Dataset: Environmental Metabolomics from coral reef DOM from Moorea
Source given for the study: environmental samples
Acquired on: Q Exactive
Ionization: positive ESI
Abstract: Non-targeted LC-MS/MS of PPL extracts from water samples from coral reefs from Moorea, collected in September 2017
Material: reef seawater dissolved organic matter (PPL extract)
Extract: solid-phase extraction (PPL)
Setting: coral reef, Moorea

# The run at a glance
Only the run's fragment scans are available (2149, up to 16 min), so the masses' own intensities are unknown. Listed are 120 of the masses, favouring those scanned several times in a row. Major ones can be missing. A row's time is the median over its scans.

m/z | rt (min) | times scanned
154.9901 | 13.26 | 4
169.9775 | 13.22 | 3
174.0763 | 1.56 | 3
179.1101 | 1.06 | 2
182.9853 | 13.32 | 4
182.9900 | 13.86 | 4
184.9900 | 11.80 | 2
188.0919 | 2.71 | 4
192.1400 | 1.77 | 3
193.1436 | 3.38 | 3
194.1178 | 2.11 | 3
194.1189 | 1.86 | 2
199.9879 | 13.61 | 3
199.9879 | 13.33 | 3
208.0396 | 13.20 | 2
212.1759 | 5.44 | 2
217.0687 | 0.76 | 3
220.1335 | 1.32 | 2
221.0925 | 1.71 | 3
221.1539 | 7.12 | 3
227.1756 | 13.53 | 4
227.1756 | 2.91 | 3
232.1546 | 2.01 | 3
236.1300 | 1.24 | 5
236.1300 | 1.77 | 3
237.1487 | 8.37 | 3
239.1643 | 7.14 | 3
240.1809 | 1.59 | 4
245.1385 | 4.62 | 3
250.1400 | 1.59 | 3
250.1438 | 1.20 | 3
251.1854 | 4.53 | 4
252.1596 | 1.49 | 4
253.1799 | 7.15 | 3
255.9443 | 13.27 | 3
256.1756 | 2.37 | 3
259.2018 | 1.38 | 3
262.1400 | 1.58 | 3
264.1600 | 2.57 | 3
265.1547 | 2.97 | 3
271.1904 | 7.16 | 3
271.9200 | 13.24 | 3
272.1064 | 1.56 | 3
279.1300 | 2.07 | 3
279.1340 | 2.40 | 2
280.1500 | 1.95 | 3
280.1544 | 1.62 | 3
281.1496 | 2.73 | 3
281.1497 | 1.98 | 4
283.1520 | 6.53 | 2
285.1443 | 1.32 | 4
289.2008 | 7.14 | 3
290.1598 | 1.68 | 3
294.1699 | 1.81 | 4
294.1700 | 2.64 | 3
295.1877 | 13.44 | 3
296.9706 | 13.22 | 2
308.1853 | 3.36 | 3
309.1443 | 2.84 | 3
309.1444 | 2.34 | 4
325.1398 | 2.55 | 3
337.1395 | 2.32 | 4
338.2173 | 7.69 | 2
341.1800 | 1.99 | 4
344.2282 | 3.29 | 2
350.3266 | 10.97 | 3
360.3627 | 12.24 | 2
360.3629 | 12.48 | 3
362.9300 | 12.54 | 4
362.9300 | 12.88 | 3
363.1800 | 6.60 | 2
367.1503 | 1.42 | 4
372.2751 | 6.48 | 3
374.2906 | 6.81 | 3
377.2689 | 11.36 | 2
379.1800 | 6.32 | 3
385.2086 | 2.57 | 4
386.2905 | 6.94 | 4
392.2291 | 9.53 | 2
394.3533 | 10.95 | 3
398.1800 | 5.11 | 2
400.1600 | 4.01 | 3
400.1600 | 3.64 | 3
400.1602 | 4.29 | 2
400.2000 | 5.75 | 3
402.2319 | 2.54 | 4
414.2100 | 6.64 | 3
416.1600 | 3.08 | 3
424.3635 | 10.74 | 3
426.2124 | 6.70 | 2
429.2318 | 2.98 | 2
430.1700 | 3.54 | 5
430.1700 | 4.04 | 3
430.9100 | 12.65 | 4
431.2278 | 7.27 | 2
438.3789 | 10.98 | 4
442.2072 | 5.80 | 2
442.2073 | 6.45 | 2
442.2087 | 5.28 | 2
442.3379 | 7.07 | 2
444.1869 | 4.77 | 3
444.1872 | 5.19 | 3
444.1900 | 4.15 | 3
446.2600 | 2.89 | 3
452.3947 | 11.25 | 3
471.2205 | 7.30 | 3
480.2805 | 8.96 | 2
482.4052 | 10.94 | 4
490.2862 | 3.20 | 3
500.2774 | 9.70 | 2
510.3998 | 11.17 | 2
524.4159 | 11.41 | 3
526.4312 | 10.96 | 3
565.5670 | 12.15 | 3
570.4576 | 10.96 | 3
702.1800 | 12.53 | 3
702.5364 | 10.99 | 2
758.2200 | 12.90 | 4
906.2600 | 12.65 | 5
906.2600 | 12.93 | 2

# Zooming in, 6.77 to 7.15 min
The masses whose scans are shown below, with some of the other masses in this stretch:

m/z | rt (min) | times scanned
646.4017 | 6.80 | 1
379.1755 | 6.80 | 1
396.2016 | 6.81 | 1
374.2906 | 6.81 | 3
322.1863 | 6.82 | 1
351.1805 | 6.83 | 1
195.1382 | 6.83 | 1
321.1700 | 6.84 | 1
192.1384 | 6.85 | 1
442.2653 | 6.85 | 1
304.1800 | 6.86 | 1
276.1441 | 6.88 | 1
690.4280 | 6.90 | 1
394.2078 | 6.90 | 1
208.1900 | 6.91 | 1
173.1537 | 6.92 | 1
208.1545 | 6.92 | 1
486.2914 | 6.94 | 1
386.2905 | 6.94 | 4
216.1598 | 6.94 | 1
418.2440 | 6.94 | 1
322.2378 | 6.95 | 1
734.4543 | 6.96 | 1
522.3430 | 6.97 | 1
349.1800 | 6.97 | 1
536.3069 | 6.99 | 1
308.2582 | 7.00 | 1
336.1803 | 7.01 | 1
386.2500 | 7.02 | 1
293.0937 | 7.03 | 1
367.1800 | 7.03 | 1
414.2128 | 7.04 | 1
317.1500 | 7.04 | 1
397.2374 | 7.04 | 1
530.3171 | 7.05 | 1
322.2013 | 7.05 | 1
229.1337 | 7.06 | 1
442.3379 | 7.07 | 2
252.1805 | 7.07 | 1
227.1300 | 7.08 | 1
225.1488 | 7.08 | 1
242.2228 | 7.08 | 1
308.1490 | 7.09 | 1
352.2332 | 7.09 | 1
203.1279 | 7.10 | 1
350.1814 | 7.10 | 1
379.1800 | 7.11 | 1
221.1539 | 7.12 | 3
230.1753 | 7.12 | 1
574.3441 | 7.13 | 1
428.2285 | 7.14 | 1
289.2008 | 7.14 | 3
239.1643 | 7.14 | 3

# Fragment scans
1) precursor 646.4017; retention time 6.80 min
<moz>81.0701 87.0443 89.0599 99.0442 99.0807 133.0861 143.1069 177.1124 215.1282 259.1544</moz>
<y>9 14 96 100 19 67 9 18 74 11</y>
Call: Ion C29H60NO14+, likely [M+NH4]+ of C29H56O14; structure open.
Possible structures for C29H56O14 [M+NH4]+ (probability): C#CCOCCOCCOCCOCCOCCOCCOCCOCCOCCOCCOCCOCCOCCO 0.21; none of these 0.79
Peak formulas, by exact mass: 81.0701: C6H9+; 87.0443: C4H7O2+; 89.0599: C4H9O2+; 99.0442: C5H7O2+; 99.0807: C6H11O+; 133.0861: C6H13O3+; 143.1069: C8H15O2+; 177.1124: C8H17O4+; 215.1282: C11H19O4+; 259.1544: C13H23O5+

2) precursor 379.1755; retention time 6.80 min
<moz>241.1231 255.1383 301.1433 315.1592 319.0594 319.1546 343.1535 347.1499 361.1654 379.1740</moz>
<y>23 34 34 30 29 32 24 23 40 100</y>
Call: Ion formula C20H27O7+; adduct and structure open.
Peak formulas, by exact mass: 241.1231: C16H17O2+; 255.1383: C17H19O2+; 301.1433: C18H21O4+ (C2H6O3 lost); 315.1592: C19H23O4+ (CH2O2 + H2O lost); 319.1546: C18H23O5+ (C2H4O2 lost); 343.1535: C20H23O5+ (2 H2O lost); 347.1499: C19H23O6+ (CH4O lost); 361.1654: C20H25O6+ (H2O lost); 379.1740: C20H27O7+ (precursor)

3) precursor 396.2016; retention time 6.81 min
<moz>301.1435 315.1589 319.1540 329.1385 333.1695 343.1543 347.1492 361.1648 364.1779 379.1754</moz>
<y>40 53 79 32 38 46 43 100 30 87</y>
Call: Ion C20H30NO7+, likely [M+NH4]+ of C20H26O7; structure open.
Peak formulas, by exact mass: 301.1435: C18H21O4+; 315.1589: C19H23O4+; 319.1540: C18H23O5+ (C2H7NO2 lost); 329.1385: C19H21O5+; 333.1695: C19H25O5+ (CH5NO2 lost); 343.1543: C20H23O5+ (2 H2O + NH3 lost); 347.1492: C19H23O6+; 361.1648: C20H25O6+ (H2O + NH3 lost); 379.1754: C20H27O7+ (NH3 lost)

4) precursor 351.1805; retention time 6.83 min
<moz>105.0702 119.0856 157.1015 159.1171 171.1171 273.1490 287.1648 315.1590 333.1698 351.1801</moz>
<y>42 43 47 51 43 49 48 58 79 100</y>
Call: Ion formula C19H27O6+; adduct and structure open.
Peak formulas, by exact mass: 105.0702: C8H9+; 119.0856: C9H11+; 157.1015: C12H13+; 159.1171: C12H15+; 171.1171: C13H15+; 273.1490: C17H21O3+ (C2H6O3 lost); 287.1648: C18H23O3+ (CH2O2 + H2O lost); 315.1590: C19H23O4+ (2 H2O lost); 333.1698: C19H25O5+ (H2O lost); 351.1801: C19H27O6+ (precursor)

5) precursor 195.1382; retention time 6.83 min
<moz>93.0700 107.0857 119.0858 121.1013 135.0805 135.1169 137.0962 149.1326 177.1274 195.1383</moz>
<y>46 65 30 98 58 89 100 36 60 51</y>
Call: Ion formula C12H19O2+; adduct and structure open.
Peak formulas, by exact mass: 93.0700: C7H9+; 107.0857: C8H11+ (C4H8O2 lost); 119.0858: C9H11+ (C3H8O2 lost); 121.1013: C9H13+ (C3H6O2 lost); 135.0805: C9H11O+ (C3H8O lost); 135.1169: C10H15+ (C2H4O2 lost); 137.0962: C9H13O+ (C3H6O lost); 149.1326: C11H17+ (CH2O2 lost); 177.1274: C12H17O+ (H2O lost); 195.1383: C12H19O2+ (precursor)

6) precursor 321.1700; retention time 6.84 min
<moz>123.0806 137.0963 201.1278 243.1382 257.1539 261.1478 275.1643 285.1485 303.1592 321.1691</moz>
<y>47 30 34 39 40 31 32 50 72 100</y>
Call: Ion C18H25O5+, likely [M+H]+ of C18H24O5; structure open.
Peak formulas, by exact mass: 123.0806: C8H11O+; 137.0963: C9H13O+; 201.1278: C14H17O+; 243.1382: C16H19O2+ (C2H6O3 lost); 257.1539: C17H21O2+ (CH2O2 + H2O lost); 261.1478: C16H21O3+ (C2H4O2 lost); 275.1643: C17H23O3+ (CH2O2 lost); 285.1485: C18H21O3+ (2 H2O lost); 303.1592: C18H23O4+ (H2O lost); 321.1691: C18H25O5+ (precursor)

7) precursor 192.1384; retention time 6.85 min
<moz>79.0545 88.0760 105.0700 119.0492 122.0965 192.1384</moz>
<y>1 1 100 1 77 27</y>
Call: Ion C12H18NO+, likely [M+H]+ of C12H17NO; structure open.
Possible structures for C12H17NO [M+H]+ (probability): N-Phenethylisobutyramide, CC(C)C(=O)NCCc1ccccc1 0.12; C4 0 N-Acyl 2-phenylethylamine, CCCC(=O)NCCc1ccccc1 0.05; none of these 0.83
Peak formulas, by exact mass: 105.0700: C8H9+ (C4H9NO lost); 122.0965: C8H12N+ (C4H6O lost); 192.1384: C12H18NO+ (precursor)

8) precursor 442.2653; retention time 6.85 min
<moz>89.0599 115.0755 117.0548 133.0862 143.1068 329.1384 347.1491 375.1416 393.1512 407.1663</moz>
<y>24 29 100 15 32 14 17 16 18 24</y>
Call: Ion C19H40NO10+, likely [M+NH4]+ of C19H36O10; structure open.
Peak formulas, by exact mass: 89.0599: C4H9O2+; 115.0755: C6H11O2+; 117.0548: C5H9O3+; 133.0862: C6H13O3+; 143.1068: C8H15O2+

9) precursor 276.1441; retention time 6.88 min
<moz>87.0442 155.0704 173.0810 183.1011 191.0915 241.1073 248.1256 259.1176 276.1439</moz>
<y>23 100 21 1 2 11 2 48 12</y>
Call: Ion formula C12H22NO6+; adduct and structure open.
Peak formulas, by exact mass: 87.0442: C4H7O2+; 155.0704: C8H11O3+; 173.0810: C8H13O4+; 241.1073: C12H17O5+ (H2O + NH3 lost); 259.1176: C12H19O6+ (NH3 lost); 276.1439: C12H22NO6+ (precursor)

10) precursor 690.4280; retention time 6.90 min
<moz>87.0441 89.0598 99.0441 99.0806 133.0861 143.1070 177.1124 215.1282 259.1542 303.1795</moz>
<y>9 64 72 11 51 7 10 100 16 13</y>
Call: Ion C31H64NO15+, likely [M+NH4]+ of C31H60O15; structure open.
Possible structures for C31H60O15 [M+NH4]+ (probability): O=C(O)CCCCCCCC(=O)OCCOCCOCCOCCOCCOCCOCCOCCOCCOCCOCCO (in silico) 0.20; none of these 0.80
Peak formulas, by exact mass: 87.0441: C4H7O2+; 89.0598: C4H9O2+; 99.0441: C5H7O2+; 99.0806: C6H11O+; 133.0861: C6H13O3+; 143.1070: C8H15O2+; 177.1124: C8H17O4+; 215.1282: C11H19O4+; 259.1542: C13H23O5+; 303.1795: C15H27O6+

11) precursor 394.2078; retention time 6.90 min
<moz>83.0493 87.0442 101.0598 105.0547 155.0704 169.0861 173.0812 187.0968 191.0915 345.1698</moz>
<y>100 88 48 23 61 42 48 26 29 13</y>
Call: Ion C17H32NO9+, likely [M+NH4]+ of C17H28O9; structure open. Likely class: Carboxylic acids and derivatives.
Possible structures for C17H28O9 [M+NH4]+ (probability): CCC(O)CC(=O)OC(C)CC(=O)OC(C)CC(=O)OC(C)CC(=O)O (in silico) 0.09; COC(=O)CC(C)OC(=O)CC(C)OC(=O)CC(C)OC(=O)CC(C)O (in silico) 0.03; none of these 0.88
Peak formulas, by exact mass: 83.0493: C5H7O+; 87.0442: C4H7O2+; 101.0598: C5H9O2+; 105.0547: C4H9O3+; 155.0704: C8H11O3+; 169.0861: C9H13O3+; 173.0812: C8H13O4+; 187.0968: C9H15O4+; 191.0915: C8H15O5+

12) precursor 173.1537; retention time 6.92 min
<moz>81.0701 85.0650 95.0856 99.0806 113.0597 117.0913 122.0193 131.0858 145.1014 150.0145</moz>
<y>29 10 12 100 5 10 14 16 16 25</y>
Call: Ion C10H21O2+, likely [M+H]+ of C10H20O2; structure open.
Peak formulas, by exact mass: 81.0701: C6H9+; 85.0650: C5H9O+ (C5H12O lost); 95.0856: C7H11+; 99.0806: C6H11O+ (C4H10O lost); 117.0913: C6H13O2+ (C4H8 lost)

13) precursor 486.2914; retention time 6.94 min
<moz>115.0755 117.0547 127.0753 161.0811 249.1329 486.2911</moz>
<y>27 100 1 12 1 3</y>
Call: Ion C21H44NO11+, likely [M+NH4]+ of C21H40O11; structure open. Likely class: Carboxylic acids and derivatives.
Possible structures (probability): C=COCCOCCOCCOCCOCCOCCOCCOCCOCC(=O)OC as [M+NH4]+ 0.50; COC(=O)COCCOCCOCCOCCOCCOCCOCCOCCOCCN as [M+H]+ 0.05; none of these 0.45
Peak formulas, by exact mass: 115.0755: C6H11O2+; 117.0547: C5H9O3+; 161.0811: C7H13O4+; 486.2911: C21H44NO11+ (precursor)

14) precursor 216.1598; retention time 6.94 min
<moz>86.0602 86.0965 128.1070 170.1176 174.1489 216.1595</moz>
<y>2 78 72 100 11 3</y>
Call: C11H21NO3, seen as [M+H]+; assigned to Ethyl 3-(N-butylacetamido)propionate, CCCCN(CCC(=O)OCC)C(C)=O. Likely class: Carboxylic acids and derivatives.
Possible structures for C11H21NO3 [M+H]+ (probability): Ethyl 3-(N-butylacetamido)propionate, CCCCN(CCC(=O)OCC)C(C)=O 0.96; none of these 0.04
Peak formulas, by exact mass: 86.0965: C5H12N+; 128.1070: C7H14NO+ (*CN(CCCC)C(C)=O); 170.1176: C9H16NO2+ (C2H6O lost); 174.1489: C9H20NO2+ (C2H2O lost); 216.1595: C11H22NO3+ (precursor)

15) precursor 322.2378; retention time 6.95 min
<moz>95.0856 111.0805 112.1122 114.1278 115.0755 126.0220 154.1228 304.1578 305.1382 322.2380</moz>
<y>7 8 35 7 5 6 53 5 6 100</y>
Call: Ion formula C19H32NO3+; adduct and structure open.
Peak formulas, by exact mass: 95.0856: C7H11+; 111.0805: C7H11O+; 112.1122: C7H14N+; 114.1278: C7H16N+; 115.0755: C6H11O2+; 154.1228: C9H16NO+; 322.2380: C19H32NO3+ (precursor)

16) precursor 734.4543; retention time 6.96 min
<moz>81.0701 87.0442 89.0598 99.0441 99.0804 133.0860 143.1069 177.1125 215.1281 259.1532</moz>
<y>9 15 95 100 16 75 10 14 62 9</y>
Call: Ion C33H68NO16+, likely [M+NH4]+ of C33H64O16; structure open.
Peak formulas, by exact mass: 81.0701: C6H9+; 87.0442: C4H7O2+; 89.0598: C4H9O2+; 99.0441: C5H7O2+; 99.0804: C6H11O+; 133.0860: C6H13O3+; 143.1069: C8H15O2+; 177.1125: C8H17O4+; 215.1281: C11H19O4+; 259.1532: C13H23O5+

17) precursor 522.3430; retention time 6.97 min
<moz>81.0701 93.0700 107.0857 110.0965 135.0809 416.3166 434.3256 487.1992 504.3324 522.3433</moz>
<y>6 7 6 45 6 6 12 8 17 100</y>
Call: Ion formula C29H48NO7+; adduct and structure open.
Peak formulas, by exact mass: 81.0701: C6H9+; 93.0700: C7H9+; 107.0857: C8H11+; 110.0965: C7H12N+; 135.0809: C9H11O+; 416.3166: C26H42NO3+; 434.3256: C26H44NO4+ (C3H4O3 lost); 504.3324: C29H46NO6+ (H2O lost); 522.3433: C29H48NO7+ (precursor)

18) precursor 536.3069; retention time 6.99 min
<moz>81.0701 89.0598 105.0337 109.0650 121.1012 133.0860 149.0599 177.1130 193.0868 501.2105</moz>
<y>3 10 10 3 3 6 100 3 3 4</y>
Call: [M+NH4]+ of C25H42O11; best candidate, uncertain: O=C(OCCOCCOCCOCCOCCOCCOCCOCCOCCO)c1ccccc1.
Possible structures for C25H42O11 [M+NH4]+ (probability): O=C(OCCOCCOCCOCCOCCOCCOCCOCCOCCO)c1ccccc1 0.65; none of these 0.35
Peak formulas, by exact mass: 89.0598: C4H9O2+; 105.0337: C7H5O+; 133.0860: C6H13O3+; 149.0599: C9H9O2+

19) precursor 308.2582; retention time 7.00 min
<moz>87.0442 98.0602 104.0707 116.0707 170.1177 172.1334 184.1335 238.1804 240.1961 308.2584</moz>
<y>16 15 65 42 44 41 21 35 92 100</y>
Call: Ion formula C19H34NO2+; adduct and structure open.
Peak formulas, by exact mass: 87.0442: C4H7O2+; 98.0602: C5H8NO+; 104.0707: C4H10NO2+; 116.0707: C5H10NO2+; 170.1177: C9H16NO2+; 172.1334: C9H18NO2+; 184.1335: C10H18NO2+; 238.1804: C14H24NO2+ (C5H10 lost); 240.1961: C14H26NO2+ (C5H8 lost); 308.2584: C19H34NO2+ (precursor)

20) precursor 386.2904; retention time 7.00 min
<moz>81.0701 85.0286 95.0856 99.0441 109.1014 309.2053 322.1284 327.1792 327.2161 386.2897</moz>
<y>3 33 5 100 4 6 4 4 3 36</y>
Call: Ion formula C21H40NO5+; adduct and structure open.
Peak formulas, by exact mass: 85.0286: C4H5O2+; 95.0856: C7H11+; 99.0441: C5H7O2+; 309.2053: C18H29O4+; 386.2897: C21H40NO5+ (precursor)

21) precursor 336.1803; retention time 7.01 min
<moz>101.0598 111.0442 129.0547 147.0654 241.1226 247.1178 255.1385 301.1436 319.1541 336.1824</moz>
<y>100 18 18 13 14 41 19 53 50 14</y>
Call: Ion formula C18H26NO5+; adduct and structure open.
Peak formulas, by exact mass: 101.0598: C5H9O2+; 111.0442: C6H7O2+; 129.0547: C6H9O3+; 147.0654: C6H11O4+; 241.1226: C16H17O2+; 255.1385: C17H19O2+; 301.1436: C18H21O4+ (H2O + NH3 lost); 319.1541: C18H23O5+ (NH3 lost); 336.1824: C18H26NO5+ (precursor)

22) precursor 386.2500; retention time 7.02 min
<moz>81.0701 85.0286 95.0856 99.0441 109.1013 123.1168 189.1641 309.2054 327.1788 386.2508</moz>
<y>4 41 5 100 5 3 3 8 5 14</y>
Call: Small ions: 99.0441 C5H7O2+, 95.0856 C7H11+, 85.0286 C4H5O2+.

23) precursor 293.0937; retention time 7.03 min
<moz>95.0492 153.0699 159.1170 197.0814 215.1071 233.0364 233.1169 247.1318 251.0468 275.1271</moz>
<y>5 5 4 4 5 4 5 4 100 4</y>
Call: Reads as calcium adduct ion (CaC13H19NO4+).

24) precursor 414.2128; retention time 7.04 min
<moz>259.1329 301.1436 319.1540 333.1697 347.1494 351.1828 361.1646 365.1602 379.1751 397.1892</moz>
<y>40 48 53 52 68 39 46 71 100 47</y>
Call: Ion C20H32NO8+, likely [M+NH4]+ of C20H28O8; structure open.
Peak formulas, by exact mass: 301.1436: C18H21O4+; 319.1540: C18H23O5+; 333.1697: C19H25O5+; 347.1494: C19H23O6+; 361.1646: C20H25O6+ (2 H2O + NH3 lost); 365.1602: C19H25O7+; 379.1751: C20H27O7+ (H2O + NH3 lost)

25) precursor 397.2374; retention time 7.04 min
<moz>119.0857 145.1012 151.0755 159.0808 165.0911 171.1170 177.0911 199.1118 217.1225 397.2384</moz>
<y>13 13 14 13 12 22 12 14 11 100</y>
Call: Ion formula C25H33O4+; adduct and structure open. Likely class: Prenol lipids.
Peak formulas, by exact mass: 119.0857: C9H11+; 145.1012: C11H13+; 151.0755: C9H11O2+; 159.0808: C11H11O+; 165.0911: C10H13O2+; 171.1170: C13H15+; 177.0911: C11H13O2+; 199.1118: C14H15O+; 217.1225: C14H17O2+; 397.2384: C25H33O4+ (precursor)

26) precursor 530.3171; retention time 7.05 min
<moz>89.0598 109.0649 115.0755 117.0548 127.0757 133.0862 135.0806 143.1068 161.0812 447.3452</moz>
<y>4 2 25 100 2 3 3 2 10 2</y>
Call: Ion C23H48NO12+, likely [M+NH4]+ of C23H44O12; structure open. Likely class: Carboxylic acids and derivatives.
Possible structures (probability): C=COCCOCCOCCOCCOCCOCCOCCOCCOCCOCC(=O)OC as [M+NH4]+ 0.39; COC(=O)COCCOCCOCCOCCOCCOCCOCCOCCOCCOCCN as [M+H]+ 0.03; COC(=O)COCCOCCOCCOCCOCCOCCOCCOCC(=O)OC(C)(C)C as [M+NH4]+ 0.03; none of these 0.55
Peak formulas, by exact mass: 89.0598: C4H9O2+; 115.0755: C6H11O2+; 117.0548: C5H9O3+; 161.0812: C7H13O4+

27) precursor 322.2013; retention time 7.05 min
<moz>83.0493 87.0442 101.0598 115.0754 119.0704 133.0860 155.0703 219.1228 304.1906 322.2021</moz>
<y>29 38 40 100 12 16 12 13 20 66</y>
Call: Ion formula C18H28NO4+; adduct and structure open.
Peak formulas, by exact mass: 83.0493: C5H7O+; 87.0442: C4H7O2+; 101.0598: C5H9O2+; 115.0754: C6H11O2+; 119.0704: C5H11O3+; 155.0703: C8H11O3+; 304.1906: C18H26NO3+ (H2O lost); 322.2021: C18H28NO4+ (precursor)

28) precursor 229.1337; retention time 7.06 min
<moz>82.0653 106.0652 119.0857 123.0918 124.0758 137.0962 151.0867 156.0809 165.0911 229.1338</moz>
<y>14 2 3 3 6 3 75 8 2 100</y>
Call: Ion formula C14H17N2O+; adduct and structure open.
Peak formulas, by exact mass: 82.0653: C5H8N+; 119.0857: C9H11+; 124.0758: C7H10NO+; 151.0867: C8H11N2O+ (C6H6 lost); 156.0809: C11H10N+ (C3H7NO lost); 229.1338: C14H17N2O+ (precursor)

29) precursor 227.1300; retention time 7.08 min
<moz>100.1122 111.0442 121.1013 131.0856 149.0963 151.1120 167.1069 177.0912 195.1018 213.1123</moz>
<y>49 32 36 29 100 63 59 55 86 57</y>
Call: Ion C12H19O4+, likely [M+H]+ of C12H18O4; structure open.
Peak formulas, by exact mass: 111.0442: C6H7O2+; 121.1013: C9H13+; 131.0856: C10H11+; 149.0963: C10H13O+ (C2H6O3 lost); 151.1120: C10H15O+ (C2H4O3 lost); 167.1069: C10H15O2+ (C2H4O2 lost); 177.0912: C11H13O2+; 195.1018: C11H15O3+ (CH4O lost); 213.1123: C11H17O4+ (CH2 lost)

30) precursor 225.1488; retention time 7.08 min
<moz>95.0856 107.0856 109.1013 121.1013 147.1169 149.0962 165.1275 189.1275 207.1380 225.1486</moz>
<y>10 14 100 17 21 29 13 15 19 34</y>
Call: Ion C13H21O3+, likely [M+H]+ of C13H20O3; structure open.
Peak formulas, by exact mass: 95.0856: C7H11+; 107.0856: C8H11+; 109.1013: C8H13+; 121.1013: C9H13+; 147.1169: C11H15+ (C2H6O3 lost); 149.0962: C10H13O+ (C3H8O2 lost); 165.1275: C11H17O+ (C2H4O2 lost); 189.1275: C13H17O+ (2 H2O lost); 207.1380: C13H19O2+ (H2O lost); 225.1486: C13H21O3+ (precursor)

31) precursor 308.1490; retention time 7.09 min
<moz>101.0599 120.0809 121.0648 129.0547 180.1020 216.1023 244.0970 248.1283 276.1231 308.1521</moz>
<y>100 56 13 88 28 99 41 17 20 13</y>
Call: Ion C16H22NO5+, likely [M+H]+ of C16H21NO5; structure open. Likely class: Carboxylic acids and derivatives.
Possible structures for C16H21NO5 [M+H]+ (probability): COC(=O)CCCC(=O)NC(Cc1ccccc1)C(=O)OC (in silico) 0.13; COC(=O)C(Cc1ccccc1)NC(=O)CCCCC(=O)O 0.03; none of these 0.84
Peak formulas, by exact mass: 101.0599: C5H9O2+; 120.0809: C8H10N+; 121.0648: C8H9O+; 129.0547: C6H9O3+; 180.1020: C10H14NO2+; 216.1023: C13H14NO2+ (C3H8O3 lost); 244.0970: C14H14NO3+; 248.1283: C14H18NO3+ (C2H4O2 lost); 276.1231: C15H18NO4+ (CH4O lost); 308.1521: C16H22NO5+ (precursor)

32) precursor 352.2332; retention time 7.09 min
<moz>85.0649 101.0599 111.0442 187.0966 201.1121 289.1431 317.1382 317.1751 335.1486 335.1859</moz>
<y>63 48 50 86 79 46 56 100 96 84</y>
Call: Ion formula C16H34NO7+; adduct and structure open. This scan alone may not settle the call. Much of the strong signal is not assigned to this ion.

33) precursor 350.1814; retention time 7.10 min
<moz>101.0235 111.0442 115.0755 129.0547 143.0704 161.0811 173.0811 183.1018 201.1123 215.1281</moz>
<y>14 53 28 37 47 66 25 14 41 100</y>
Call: Ion C15H28NO8+, likely [M+NH4]+ of C15H24O8; structure open.
Peak formulas, by exact mass: 101.0235: C4H5O3+; 111.0442: C6H7O2+; 115.0755: C6H11O2+; 129.0547: C6H9O3+; 143.0704: C7H11O3+; 161.0811: C7H13O4+; 173.0811: C8H13O4+; 183.1018: C10H15O3+; 201.1123: C10H17O4+; 215.1281: C11H19O4+

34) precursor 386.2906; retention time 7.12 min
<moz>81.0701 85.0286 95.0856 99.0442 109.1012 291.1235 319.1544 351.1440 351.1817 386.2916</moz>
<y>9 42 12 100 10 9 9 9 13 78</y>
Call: Ion formula C21H40NO5+; adduct and structure open.
Peak formulas, by exact mass: 81.0701: C6H9+; 85.0286: C4H5O2+; 95.0856: C7H11+; 99.0442: C5H7O2+; 109.1012: C8H13+; 386.2916: C21H40NO5+ (precursor)

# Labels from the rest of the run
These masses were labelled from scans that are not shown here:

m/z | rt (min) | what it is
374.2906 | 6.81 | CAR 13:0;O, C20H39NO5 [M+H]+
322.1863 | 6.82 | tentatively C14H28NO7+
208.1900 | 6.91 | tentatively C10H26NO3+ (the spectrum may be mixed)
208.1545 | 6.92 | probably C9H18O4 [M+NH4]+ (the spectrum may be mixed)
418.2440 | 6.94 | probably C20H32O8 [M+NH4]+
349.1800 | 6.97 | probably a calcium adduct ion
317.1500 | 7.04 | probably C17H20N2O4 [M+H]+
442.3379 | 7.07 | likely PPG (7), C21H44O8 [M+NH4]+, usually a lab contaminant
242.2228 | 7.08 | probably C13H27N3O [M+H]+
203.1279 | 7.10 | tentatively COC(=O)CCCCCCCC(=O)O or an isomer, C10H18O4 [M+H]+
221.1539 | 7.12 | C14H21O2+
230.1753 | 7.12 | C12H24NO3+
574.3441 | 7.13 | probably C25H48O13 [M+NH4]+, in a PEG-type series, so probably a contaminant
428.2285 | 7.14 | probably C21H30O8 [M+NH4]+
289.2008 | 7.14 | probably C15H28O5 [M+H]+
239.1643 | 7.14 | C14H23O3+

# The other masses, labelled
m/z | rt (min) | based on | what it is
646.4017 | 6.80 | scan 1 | probably C29H56O14 [M+NH4]+, in a PEG-type series, so probably a contaminant
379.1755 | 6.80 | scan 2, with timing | probably [M+H]+ of the molecule that gives 396.2016 (C20H26O7)
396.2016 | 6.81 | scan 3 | probably C20H26O7 [M+NH4]+
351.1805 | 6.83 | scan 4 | C19H27O6+
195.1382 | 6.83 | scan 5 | C12H19O2+
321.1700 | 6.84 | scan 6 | probably C18H24O5 [M+H]+
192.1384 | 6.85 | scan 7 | probably C12H17NO [M+H]+
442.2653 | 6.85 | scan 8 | probably C19H36O10 [M+NH4]+, in a PEG-type series, so probably a contaminant
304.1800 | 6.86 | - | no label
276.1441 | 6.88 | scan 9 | C12H22NO6+
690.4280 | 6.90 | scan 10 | probably C31H60O15 [M+NH4]+, in a PEG-type series, so probably a contaminant
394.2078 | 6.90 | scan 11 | probably C17H28O9 [M+NH4]+
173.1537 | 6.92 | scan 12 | probably C10H20O2 [M+H]+
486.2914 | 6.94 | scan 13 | probably C21H40O11 [M+NH4]+, in a PEG-type series, so probably a contaminant
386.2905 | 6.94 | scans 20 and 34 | C21H40NO5+
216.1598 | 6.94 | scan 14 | Ethyl 3-(N-butylacetamido)propionate, C11H21NO3 [M+H]+
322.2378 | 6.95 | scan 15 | C19H32NO3+
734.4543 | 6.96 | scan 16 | probably C33H64O16 [M+NH4]+, in a PEG-type series, so probably a contaminant
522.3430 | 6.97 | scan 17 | C29H48NO7+
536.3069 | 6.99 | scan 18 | tentatively O=C(OCCOCCOCCOCCOCCOCCOCCOCCOCCO)c1ccccc1, C25H42O11 [M+NH4]+, usually a lab contaminant
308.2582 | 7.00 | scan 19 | C19H34NO2+
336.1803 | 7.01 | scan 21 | C18H26NO5+
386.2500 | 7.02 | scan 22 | no label
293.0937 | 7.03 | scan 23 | probably a calcium adduct ion
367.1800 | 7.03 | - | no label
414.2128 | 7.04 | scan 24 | probably C20H28O8 [M+NH4]+
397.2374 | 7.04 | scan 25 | C25H33O4+
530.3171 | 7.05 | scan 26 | probably C23H44O12 [M+NH4]+, in a PEG-type series, so probably a contaminant
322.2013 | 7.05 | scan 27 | C18H28NO4+
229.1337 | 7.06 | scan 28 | C14H17N2O+
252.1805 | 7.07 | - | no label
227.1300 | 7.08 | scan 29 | probably C12H18O4 [M+H]+
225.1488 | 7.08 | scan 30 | probably C13H20O3 [M+H]+
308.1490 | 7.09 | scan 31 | probably C16H21NO5 [M+H]+
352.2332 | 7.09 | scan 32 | probably C16H34NO7+ (the spectrum may be mixed)
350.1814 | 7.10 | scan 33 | probably C15H24O8 [M+NH4]+
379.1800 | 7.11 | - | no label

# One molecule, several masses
- At 6.81 min, 2 masses probably come from one molecule, C20H26O7: 396.2016 [M+NH4]+ and 379.1755 [M+H]+.